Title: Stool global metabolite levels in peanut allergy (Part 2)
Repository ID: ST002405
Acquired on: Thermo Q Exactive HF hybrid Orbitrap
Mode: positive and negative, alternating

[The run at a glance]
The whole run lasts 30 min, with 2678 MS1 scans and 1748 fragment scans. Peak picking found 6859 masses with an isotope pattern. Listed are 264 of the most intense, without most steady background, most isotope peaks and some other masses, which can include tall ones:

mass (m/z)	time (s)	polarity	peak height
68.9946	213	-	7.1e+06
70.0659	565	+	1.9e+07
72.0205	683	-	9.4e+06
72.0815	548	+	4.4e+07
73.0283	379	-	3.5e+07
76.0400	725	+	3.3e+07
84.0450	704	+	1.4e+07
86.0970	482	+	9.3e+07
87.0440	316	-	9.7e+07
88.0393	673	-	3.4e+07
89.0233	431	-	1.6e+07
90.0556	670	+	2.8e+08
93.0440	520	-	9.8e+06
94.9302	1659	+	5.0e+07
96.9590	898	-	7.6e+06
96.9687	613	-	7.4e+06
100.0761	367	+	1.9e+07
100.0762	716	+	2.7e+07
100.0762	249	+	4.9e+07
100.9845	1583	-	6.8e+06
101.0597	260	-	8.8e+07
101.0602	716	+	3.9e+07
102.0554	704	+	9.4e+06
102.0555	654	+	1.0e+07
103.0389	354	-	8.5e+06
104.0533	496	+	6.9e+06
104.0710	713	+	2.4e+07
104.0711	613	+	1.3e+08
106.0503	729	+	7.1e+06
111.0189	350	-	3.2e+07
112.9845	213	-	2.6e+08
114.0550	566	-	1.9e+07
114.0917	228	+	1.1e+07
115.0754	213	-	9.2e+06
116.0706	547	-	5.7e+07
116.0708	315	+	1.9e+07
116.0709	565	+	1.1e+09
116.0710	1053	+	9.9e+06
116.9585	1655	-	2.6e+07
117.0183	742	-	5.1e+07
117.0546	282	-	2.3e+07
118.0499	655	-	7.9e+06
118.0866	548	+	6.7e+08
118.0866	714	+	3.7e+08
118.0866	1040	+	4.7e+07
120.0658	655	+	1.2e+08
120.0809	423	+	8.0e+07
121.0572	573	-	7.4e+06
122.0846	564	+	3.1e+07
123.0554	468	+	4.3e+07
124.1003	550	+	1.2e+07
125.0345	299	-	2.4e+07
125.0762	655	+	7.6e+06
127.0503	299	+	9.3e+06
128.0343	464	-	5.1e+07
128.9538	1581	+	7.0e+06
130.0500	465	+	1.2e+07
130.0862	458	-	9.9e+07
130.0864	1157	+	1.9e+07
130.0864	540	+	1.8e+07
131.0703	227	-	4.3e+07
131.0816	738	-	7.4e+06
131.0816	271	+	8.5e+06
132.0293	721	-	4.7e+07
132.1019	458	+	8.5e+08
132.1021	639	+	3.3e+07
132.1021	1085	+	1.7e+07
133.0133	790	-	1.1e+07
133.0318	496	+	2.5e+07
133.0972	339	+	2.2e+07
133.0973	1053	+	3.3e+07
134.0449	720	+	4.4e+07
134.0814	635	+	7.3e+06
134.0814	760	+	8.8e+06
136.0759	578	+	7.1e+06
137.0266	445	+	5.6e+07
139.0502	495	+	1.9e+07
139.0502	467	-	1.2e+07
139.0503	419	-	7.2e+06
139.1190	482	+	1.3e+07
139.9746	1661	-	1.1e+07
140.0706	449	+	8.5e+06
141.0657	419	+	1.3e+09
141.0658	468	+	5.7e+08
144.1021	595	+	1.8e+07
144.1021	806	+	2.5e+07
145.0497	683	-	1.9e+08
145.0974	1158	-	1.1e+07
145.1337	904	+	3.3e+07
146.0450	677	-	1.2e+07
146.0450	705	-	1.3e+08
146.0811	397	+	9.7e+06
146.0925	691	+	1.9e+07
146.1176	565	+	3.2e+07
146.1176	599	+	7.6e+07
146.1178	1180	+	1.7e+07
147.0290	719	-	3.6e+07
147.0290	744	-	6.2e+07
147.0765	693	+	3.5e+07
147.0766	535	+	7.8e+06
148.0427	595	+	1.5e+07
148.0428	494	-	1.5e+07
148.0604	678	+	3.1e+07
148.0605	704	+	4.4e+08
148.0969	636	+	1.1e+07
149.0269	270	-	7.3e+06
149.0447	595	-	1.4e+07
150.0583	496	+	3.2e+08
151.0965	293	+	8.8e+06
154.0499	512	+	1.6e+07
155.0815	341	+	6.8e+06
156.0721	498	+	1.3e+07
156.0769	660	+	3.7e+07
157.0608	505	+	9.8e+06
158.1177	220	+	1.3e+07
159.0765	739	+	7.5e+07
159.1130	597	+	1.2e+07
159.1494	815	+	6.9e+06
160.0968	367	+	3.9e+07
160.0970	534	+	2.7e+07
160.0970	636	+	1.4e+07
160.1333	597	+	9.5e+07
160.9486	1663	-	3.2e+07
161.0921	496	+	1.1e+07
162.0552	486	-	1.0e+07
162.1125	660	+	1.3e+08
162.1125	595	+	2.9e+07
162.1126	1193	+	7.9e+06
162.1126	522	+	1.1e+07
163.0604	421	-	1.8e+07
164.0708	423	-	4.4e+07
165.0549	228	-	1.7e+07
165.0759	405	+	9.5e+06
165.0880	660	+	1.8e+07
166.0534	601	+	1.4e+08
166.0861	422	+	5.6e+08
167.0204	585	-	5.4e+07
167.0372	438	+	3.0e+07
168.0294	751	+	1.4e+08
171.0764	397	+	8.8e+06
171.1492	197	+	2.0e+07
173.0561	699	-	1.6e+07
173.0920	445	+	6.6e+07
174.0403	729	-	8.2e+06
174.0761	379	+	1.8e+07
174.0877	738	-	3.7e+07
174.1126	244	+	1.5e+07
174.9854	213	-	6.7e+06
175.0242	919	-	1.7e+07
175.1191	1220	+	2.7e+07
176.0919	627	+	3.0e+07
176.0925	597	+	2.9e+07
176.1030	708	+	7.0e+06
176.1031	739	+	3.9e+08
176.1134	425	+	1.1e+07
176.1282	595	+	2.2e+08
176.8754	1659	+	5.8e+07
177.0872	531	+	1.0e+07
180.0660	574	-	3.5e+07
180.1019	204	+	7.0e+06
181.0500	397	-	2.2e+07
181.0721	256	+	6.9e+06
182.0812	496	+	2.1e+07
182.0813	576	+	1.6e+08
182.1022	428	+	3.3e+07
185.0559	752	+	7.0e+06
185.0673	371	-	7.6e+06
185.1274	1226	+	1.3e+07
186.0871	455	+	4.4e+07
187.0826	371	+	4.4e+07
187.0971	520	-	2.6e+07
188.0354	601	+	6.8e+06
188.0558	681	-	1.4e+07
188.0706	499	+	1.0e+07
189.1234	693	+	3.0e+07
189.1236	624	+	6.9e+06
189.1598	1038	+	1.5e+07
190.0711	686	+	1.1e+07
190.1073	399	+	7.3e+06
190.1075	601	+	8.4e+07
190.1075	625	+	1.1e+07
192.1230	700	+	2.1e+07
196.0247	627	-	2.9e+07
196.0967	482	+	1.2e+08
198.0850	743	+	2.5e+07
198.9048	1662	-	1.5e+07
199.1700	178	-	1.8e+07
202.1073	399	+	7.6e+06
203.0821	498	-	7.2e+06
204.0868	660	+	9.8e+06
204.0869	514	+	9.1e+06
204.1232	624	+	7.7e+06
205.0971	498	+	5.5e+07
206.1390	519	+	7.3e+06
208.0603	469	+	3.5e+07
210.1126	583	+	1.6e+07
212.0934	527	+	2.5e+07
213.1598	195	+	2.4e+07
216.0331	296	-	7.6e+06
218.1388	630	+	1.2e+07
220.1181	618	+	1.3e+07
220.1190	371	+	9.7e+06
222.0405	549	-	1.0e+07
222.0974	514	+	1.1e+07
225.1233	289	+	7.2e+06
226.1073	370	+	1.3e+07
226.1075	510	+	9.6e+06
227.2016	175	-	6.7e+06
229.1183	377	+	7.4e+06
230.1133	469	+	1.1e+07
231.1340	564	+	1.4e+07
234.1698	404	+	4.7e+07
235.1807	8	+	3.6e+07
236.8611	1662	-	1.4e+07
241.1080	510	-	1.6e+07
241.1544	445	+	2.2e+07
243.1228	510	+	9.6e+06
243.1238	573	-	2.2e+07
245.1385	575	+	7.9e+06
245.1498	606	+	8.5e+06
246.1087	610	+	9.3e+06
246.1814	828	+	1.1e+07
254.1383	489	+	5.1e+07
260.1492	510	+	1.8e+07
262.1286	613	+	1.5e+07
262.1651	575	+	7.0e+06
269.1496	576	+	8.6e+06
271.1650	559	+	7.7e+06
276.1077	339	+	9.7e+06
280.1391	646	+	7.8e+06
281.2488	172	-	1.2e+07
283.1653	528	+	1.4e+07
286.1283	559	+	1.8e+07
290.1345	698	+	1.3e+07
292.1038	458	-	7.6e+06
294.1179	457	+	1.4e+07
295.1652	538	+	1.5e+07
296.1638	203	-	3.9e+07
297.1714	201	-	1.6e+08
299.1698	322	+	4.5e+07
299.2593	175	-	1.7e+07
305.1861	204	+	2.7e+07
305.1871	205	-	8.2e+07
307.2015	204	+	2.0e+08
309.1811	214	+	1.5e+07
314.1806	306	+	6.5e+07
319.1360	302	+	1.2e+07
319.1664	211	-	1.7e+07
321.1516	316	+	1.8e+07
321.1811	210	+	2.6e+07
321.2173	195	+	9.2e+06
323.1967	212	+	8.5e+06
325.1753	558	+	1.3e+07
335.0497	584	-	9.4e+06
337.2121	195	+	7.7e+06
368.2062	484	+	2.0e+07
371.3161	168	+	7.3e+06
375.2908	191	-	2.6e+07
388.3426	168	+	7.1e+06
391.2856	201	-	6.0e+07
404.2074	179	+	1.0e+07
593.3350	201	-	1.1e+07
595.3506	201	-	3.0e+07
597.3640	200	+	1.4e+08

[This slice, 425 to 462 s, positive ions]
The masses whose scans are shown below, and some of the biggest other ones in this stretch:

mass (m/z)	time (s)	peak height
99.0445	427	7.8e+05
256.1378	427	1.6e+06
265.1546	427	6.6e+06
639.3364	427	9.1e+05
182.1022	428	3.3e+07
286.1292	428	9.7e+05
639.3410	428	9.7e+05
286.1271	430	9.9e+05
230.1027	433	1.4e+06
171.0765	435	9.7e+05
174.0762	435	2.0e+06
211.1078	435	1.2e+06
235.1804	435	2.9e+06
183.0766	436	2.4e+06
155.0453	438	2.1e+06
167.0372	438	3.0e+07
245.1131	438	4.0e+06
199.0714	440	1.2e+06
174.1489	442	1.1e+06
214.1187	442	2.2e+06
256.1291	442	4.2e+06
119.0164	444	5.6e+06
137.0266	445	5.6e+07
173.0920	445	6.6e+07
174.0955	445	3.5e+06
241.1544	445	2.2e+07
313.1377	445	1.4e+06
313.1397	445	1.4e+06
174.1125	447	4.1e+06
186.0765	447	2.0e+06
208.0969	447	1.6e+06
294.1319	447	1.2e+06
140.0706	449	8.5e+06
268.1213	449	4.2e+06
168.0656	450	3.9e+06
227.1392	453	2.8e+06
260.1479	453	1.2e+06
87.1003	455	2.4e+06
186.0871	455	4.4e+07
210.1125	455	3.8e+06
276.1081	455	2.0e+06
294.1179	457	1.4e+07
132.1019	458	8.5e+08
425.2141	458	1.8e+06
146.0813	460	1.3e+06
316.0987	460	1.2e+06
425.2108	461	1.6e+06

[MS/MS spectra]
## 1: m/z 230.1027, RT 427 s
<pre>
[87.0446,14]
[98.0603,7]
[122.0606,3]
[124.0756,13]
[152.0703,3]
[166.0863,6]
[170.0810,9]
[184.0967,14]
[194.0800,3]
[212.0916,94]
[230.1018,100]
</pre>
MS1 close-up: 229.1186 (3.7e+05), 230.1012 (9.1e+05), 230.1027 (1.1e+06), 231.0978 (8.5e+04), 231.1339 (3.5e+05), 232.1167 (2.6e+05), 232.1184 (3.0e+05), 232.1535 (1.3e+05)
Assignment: Best ion formula, uncertain: C10H16NO5+. This ion alone may not settle the call. Confidence 0.75.

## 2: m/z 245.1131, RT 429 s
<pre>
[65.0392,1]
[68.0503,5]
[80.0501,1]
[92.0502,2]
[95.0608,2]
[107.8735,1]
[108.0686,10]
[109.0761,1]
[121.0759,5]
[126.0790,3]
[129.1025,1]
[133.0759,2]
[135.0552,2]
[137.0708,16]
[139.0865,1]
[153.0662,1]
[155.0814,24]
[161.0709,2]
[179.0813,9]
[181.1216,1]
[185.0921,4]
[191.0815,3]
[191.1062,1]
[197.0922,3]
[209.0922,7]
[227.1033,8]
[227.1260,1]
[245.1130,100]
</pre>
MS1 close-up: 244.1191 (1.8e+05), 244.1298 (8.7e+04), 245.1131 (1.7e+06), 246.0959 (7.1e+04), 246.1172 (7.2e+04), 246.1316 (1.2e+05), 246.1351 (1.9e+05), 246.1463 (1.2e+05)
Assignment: Likely formula C10H16N2O5 ([M+H]+, ion C10H17N2O5+). Confidence 0.96.

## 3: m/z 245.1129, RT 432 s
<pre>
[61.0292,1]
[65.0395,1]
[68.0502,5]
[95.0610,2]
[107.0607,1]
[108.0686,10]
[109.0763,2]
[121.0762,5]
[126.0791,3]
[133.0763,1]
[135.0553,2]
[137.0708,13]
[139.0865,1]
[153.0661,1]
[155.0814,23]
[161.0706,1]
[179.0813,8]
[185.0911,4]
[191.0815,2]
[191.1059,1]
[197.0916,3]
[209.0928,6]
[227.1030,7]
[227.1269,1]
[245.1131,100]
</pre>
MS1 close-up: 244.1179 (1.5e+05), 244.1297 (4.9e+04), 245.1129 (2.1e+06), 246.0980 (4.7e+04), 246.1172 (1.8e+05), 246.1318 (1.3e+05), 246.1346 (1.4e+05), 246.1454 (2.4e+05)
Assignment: Likely formula C10H16N2O5 ([M+H]+, ion C10H17N2O5+). Confidence 0.98.

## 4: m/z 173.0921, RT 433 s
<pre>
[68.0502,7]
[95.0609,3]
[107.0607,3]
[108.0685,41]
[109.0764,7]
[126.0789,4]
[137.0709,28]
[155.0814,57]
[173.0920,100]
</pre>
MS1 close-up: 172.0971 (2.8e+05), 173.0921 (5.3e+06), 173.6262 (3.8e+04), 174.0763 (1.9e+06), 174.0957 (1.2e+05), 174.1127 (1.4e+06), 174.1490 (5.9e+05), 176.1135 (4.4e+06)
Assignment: Best ion formula, uncertain: C7H13N2O3+. The call may need more than this one scan. Confidence 0.84.
Structure candidates for C7H12N2O3 [M+H]+, most likely first: 4-(1H-imidazol-5-yl)butane-1,2,3-triol, OCC(O)C(O)Cc1cnc[nH]1: 45%; not listed: 55%

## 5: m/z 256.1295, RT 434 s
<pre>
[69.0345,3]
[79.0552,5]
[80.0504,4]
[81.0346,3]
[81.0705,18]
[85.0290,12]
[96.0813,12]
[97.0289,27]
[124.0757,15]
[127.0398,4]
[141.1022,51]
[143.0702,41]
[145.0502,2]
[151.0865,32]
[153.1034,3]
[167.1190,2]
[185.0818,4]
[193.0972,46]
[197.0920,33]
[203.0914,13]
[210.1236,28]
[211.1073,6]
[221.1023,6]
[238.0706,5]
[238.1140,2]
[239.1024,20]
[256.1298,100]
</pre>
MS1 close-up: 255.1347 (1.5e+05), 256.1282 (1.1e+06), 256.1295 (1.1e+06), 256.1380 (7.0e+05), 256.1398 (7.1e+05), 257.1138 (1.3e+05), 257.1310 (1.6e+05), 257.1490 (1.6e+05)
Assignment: Likely formula C11H17N3O4 ([M+H]+, ion C11H18N3O4+). Confidence 0.97.
Structure candidates for C11H17N3O4 [M+H]+, most likely first: NC(=O)CC(NC(=O)C1CC2CCC1N2)C(=O)O: 8%; NC(CC(=O)O)C(=O)N1CCCC2C(=O)NCC21: 7%; not listed: 85%

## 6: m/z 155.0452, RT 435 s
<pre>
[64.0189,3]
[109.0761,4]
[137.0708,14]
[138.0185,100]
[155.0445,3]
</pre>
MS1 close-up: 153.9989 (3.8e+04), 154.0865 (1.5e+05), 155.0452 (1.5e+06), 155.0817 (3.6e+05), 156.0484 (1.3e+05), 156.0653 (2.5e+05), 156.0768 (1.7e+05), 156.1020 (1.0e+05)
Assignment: The ion is C6H7N2O3+. Confidence 0.99.

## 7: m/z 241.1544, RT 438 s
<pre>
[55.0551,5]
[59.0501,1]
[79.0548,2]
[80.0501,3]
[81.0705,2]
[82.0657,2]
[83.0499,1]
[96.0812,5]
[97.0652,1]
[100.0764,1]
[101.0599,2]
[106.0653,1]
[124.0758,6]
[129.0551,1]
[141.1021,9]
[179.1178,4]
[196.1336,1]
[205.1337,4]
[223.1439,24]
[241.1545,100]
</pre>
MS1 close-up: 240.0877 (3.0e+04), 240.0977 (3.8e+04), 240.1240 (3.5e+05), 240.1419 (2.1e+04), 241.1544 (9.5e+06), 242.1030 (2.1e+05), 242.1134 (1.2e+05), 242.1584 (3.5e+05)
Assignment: The ion is C12H21N2O3+. Confidence 0.99.
Structure candidates for C12H20N2O3 [M+H]+, most likely first: O=C(O)CCCCN1CCCC2C(=O)NCC21: 17%; not listed: 83%

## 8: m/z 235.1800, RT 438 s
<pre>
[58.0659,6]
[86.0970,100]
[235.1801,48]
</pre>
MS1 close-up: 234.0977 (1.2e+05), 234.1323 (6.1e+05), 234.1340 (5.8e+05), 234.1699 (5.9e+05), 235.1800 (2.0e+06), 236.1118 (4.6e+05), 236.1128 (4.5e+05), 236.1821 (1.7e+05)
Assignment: Likely formula C14H22N2O ([M+H]+, ion C14H23N2O+). Confidence 0.72.

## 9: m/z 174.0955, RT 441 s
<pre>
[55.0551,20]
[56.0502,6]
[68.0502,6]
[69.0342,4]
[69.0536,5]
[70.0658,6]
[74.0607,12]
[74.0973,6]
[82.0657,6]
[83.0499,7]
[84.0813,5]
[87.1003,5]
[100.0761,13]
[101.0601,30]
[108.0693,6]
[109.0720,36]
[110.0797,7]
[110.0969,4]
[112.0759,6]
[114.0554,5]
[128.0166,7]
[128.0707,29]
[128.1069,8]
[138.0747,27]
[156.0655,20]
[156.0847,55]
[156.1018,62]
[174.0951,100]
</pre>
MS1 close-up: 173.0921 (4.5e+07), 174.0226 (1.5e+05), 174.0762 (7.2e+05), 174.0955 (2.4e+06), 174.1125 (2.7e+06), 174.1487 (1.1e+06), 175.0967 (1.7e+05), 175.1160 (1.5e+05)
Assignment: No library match. No formula scored well. Precursor loses H2O to 156.0847, 2 H2O to 138.0747. Fragments with one fitting formula: 83.0499 C5H7O+, 82.0657 C5H8N+, 74.0607 C3H8NO+, 68.0502 C4H6N+, 55.0551 C4H7+. The spectrum may be mixed.

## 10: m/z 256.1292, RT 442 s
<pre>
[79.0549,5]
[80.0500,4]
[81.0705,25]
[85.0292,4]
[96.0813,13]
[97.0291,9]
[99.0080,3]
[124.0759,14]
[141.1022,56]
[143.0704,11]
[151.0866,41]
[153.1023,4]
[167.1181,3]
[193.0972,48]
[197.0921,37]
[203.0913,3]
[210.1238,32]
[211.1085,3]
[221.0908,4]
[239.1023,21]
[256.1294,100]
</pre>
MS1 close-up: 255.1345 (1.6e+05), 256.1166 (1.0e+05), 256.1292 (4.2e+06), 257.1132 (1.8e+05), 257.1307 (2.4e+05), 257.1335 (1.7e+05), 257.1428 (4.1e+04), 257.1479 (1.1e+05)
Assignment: Likely formula C11H17N3O4 ([M+H]+, ion C11H18N3O4+). Confidence 0.97. Class: Carboxylic acids and derivatives.
Structure candidates for C11H17N3O4 [M+H]+, most likely first: NC(=O)CC(NC(=O)C1CC2CCC1N2)C(=O)O: 8%; NC(CC(=O)O)C(=O)N1CCCC2C(=O)NCC21: 7%; not listed: 85%

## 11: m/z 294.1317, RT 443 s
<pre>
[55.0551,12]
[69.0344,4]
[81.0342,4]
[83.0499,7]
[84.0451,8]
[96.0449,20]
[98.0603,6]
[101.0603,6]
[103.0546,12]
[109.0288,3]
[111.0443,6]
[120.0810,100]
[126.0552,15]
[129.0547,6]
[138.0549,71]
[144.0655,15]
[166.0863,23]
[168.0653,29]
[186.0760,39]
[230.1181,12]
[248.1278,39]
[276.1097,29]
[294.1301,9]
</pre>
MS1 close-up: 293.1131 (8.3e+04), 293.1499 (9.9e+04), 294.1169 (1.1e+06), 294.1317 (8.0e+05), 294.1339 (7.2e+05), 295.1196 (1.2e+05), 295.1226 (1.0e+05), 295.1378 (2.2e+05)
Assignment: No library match. No formula scored well. Precursor loses CH2O2 to 248.1278. Fragments with one fitting formula: 144.0655 C6H10NO3+, 120.0810 C8H10N+, 103.0546 C8H7+, 84.0451 C4H6NO+, 55.0551 C4H7+. The spectrum may be mixed.

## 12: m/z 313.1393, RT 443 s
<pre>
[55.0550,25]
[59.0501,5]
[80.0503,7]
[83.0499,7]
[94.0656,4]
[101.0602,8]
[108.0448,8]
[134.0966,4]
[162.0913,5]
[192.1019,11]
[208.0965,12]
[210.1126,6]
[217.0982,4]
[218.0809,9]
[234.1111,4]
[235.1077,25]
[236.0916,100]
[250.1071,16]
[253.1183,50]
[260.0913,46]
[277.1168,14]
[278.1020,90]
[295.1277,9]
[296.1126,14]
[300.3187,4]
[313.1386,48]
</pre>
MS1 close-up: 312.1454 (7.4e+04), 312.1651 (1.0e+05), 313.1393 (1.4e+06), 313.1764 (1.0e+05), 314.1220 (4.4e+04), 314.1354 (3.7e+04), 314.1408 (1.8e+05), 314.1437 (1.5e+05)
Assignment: Likely formula C14H20N2O6 ([M+H]+, ion C14H21N2O6+). Confidence 0.82.

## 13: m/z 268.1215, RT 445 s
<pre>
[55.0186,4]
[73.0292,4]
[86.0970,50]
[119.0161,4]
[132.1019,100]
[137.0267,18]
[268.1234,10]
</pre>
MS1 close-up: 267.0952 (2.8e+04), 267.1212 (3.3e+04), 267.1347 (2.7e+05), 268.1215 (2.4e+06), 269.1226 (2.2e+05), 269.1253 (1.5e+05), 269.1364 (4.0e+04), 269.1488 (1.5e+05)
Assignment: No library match. Candidate ion formulas, none certain: C10H22NO5S+ 0.73; C12H19N3O2P+ 0.20. If right, neutral C10H21NO5S, [M+H]+. Fragments with one fitting formula: 86.0970 C5H12N+.

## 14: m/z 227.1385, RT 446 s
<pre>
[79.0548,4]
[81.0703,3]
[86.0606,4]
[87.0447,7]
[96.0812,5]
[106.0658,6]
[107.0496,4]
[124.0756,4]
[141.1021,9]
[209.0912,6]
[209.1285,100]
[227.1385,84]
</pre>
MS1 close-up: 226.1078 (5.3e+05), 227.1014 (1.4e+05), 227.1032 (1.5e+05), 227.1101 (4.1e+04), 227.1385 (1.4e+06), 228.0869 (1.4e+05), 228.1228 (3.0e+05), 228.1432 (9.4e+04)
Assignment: Likely formula C11H18N2O3 ([M+H]+, ion C11H19N2O3+). Confidence 0.82.

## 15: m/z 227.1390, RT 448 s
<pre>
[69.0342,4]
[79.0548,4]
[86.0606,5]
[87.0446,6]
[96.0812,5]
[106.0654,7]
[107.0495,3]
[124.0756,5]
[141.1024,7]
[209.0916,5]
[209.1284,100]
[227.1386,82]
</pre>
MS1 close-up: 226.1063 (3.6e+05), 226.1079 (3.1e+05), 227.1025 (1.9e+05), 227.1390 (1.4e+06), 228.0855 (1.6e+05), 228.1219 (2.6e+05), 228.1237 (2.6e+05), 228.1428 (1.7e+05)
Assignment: Likely formula C11H18N2O3 ([M+H]+, ion C11H19N2O3+). Confidence 0.82.

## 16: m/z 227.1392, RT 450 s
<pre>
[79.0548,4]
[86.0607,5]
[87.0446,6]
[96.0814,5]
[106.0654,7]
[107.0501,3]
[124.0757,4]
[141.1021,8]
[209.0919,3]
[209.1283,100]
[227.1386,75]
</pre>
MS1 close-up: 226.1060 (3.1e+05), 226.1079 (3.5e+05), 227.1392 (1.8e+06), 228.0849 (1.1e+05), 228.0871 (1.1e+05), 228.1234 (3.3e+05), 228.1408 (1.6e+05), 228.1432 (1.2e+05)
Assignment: Likely formula C11H18N2O3 ([M+H]+, ion C11H19N2O3+). Confidence 0.82. Class: Carboxylic acids and derivatives.

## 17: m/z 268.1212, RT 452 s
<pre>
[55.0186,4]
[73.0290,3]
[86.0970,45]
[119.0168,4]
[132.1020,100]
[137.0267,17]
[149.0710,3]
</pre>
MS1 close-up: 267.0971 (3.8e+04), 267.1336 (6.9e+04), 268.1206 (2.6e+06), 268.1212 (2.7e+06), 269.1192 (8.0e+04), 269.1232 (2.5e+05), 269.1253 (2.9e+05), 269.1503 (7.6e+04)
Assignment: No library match. Candidate ion formulas, none certain: C10H22NO5S+ 0.68; C12H19N3O2P+ 0.19. If right, neutral C10H21NO5S, [M+H]+. Fragments with one fitting formula: 86.0970 C5H12N+.

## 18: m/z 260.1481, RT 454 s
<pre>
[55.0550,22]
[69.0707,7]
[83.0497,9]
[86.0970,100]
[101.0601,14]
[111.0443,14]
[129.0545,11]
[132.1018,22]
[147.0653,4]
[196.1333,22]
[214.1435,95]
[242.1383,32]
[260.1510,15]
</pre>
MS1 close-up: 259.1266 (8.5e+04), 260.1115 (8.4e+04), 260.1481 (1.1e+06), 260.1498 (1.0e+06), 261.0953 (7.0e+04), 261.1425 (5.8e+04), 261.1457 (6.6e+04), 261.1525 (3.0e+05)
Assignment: Likely formula C12H21NO5 ([M+H]+, ion C12H22NO5+). Confidence 0.95.
Structure candidates for C12H21NO5 [M+H]+, most likely first: 6-[(1-carboxy-3-methylbutyl)amino]-6-oxohexanoic acid, CC(C)CC(NC(=O)CCCCC(=O)O)C(=O)O (in silico): 5%; CCC(C)C(NC(=O)CCCCC(=O)O)C(=O)O (in silico): 5%; not listed: 90%

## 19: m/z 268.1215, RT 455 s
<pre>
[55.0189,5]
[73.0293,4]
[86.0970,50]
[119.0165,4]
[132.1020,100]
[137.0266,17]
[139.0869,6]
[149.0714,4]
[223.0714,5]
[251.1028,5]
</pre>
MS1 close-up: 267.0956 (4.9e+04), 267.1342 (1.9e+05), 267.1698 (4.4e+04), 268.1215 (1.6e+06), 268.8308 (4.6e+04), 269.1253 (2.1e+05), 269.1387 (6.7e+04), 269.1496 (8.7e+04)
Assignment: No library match. Candidate ion formulas, none certain: C10H22NO5S+ 0.49; C12H19N3O2P+ 0.10. Fragments with one fitting formula: 86.0970 C5H12N+.

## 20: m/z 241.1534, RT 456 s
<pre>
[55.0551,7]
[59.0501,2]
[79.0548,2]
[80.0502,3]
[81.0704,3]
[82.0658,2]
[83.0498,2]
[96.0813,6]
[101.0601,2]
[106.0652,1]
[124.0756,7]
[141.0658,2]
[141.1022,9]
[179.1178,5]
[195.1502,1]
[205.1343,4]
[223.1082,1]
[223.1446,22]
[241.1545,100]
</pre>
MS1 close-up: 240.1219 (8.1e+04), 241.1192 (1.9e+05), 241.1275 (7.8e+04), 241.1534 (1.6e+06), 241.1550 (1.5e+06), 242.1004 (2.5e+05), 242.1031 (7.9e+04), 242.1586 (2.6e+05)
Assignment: The ion is C12H21N2O3+. Confidence 0.99.
Structure candidates for C12H20N2O3 [M+H]+, most likely first: O=C(O)CCCCN1CCCC2C(=O)NCC21: 17%; not listed: 83%

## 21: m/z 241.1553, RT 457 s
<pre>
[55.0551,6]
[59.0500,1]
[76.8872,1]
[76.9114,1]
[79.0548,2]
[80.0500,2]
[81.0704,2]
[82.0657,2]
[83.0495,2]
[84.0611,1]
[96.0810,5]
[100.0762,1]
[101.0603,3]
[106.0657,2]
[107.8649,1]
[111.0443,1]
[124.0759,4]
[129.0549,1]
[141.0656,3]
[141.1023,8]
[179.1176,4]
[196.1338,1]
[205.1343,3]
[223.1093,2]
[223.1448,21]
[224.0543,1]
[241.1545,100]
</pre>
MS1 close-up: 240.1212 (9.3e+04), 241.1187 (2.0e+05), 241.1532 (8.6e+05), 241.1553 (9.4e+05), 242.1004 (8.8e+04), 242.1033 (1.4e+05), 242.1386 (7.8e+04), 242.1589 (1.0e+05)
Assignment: The ion is C12H21N2O3+. Confidence 0.99.
Structure candidates for C12H20N2O3 [M+H]+, most likely first: O=C(O)CCCCN1CCCC2C(=O)NCC21: 17%; not listed: 83%

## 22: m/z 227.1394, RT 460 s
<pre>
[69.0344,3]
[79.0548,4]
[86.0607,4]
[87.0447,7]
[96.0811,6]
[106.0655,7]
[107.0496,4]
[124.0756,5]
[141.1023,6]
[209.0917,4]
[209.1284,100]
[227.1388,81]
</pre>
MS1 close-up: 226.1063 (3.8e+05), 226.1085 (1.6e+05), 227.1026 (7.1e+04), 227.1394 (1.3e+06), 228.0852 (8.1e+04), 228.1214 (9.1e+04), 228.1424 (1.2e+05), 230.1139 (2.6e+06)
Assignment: Likely formula C11H18N2O3 ([M+H]+, ion C11H19N2O3+). Confidence 0.82.

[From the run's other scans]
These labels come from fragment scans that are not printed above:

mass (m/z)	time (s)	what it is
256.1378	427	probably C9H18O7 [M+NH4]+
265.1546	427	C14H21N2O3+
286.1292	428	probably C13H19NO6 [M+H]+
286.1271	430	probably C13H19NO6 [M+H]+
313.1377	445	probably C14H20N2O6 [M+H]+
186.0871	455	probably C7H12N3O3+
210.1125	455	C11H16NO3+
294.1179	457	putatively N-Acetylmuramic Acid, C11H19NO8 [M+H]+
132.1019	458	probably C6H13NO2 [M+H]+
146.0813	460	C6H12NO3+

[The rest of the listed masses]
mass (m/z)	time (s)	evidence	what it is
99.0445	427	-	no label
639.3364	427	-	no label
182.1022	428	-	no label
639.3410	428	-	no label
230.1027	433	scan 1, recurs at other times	tentatively C10H16NO5+ (perhaps background, or a peak's tail)
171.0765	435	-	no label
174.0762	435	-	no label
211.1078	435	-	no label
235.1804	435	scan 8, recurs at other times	probably C14H22N2O [M+H]+ (perhaps background, or a peak's tail)
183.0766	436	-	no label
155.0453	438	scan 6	C6H7N2O3+
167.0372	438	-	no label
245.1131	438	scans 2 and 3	probably C10H16N2O5 [M+H]+
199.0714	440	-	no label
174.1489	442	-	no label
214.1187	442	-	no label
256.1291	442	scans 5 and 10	probably C11H17N3O4 [M+H]+
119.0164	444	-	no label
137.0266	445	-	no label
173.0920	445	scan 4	tentatively C7H13N2O3+
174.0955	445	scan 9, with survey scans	probably an isotope peak of 173.0920
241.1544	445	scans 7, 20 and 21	C12H21N2O3+
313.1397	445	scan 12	probably C14H20N2O6 [M+H]+
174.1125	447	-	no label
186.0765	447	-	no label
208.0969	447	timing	probably an in-source fragment of the molecule that gives 313.1397 (C14H20N2O6)
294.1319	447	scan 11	no label
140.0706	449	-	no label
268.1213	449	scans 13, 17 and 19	no label
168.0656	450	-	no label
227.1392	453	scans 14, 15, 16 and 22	probably C11H18N2O3 [M+H]+
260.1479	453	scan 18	probably C12H21NO5 [M+H]+
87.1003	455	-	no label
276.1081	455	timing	probably [M+H-H2O]+ of the molecule that gives 294.1179 (putatively N-Acetylmuramic Acid)
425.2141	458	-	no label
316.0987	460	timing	probably [M+Na]+ of the molecule that gives 294.1179 (putatively N-Acetylmuramic Acid)
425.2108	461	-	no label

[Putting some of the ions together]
- At 445 s, 2 masses probably come from one molecule, C14H20N2O6: 313.1397 [M+H]+ and 208.0969 fragment.
- At 457 s, 3 masses probably come from one molecule, putatively N-Acetylmuramic Acid (C11H19NO8): 294.1179 [M+H]+, 316.0987 [M+Na]+ and 276.1081 [M+H-H2O]+.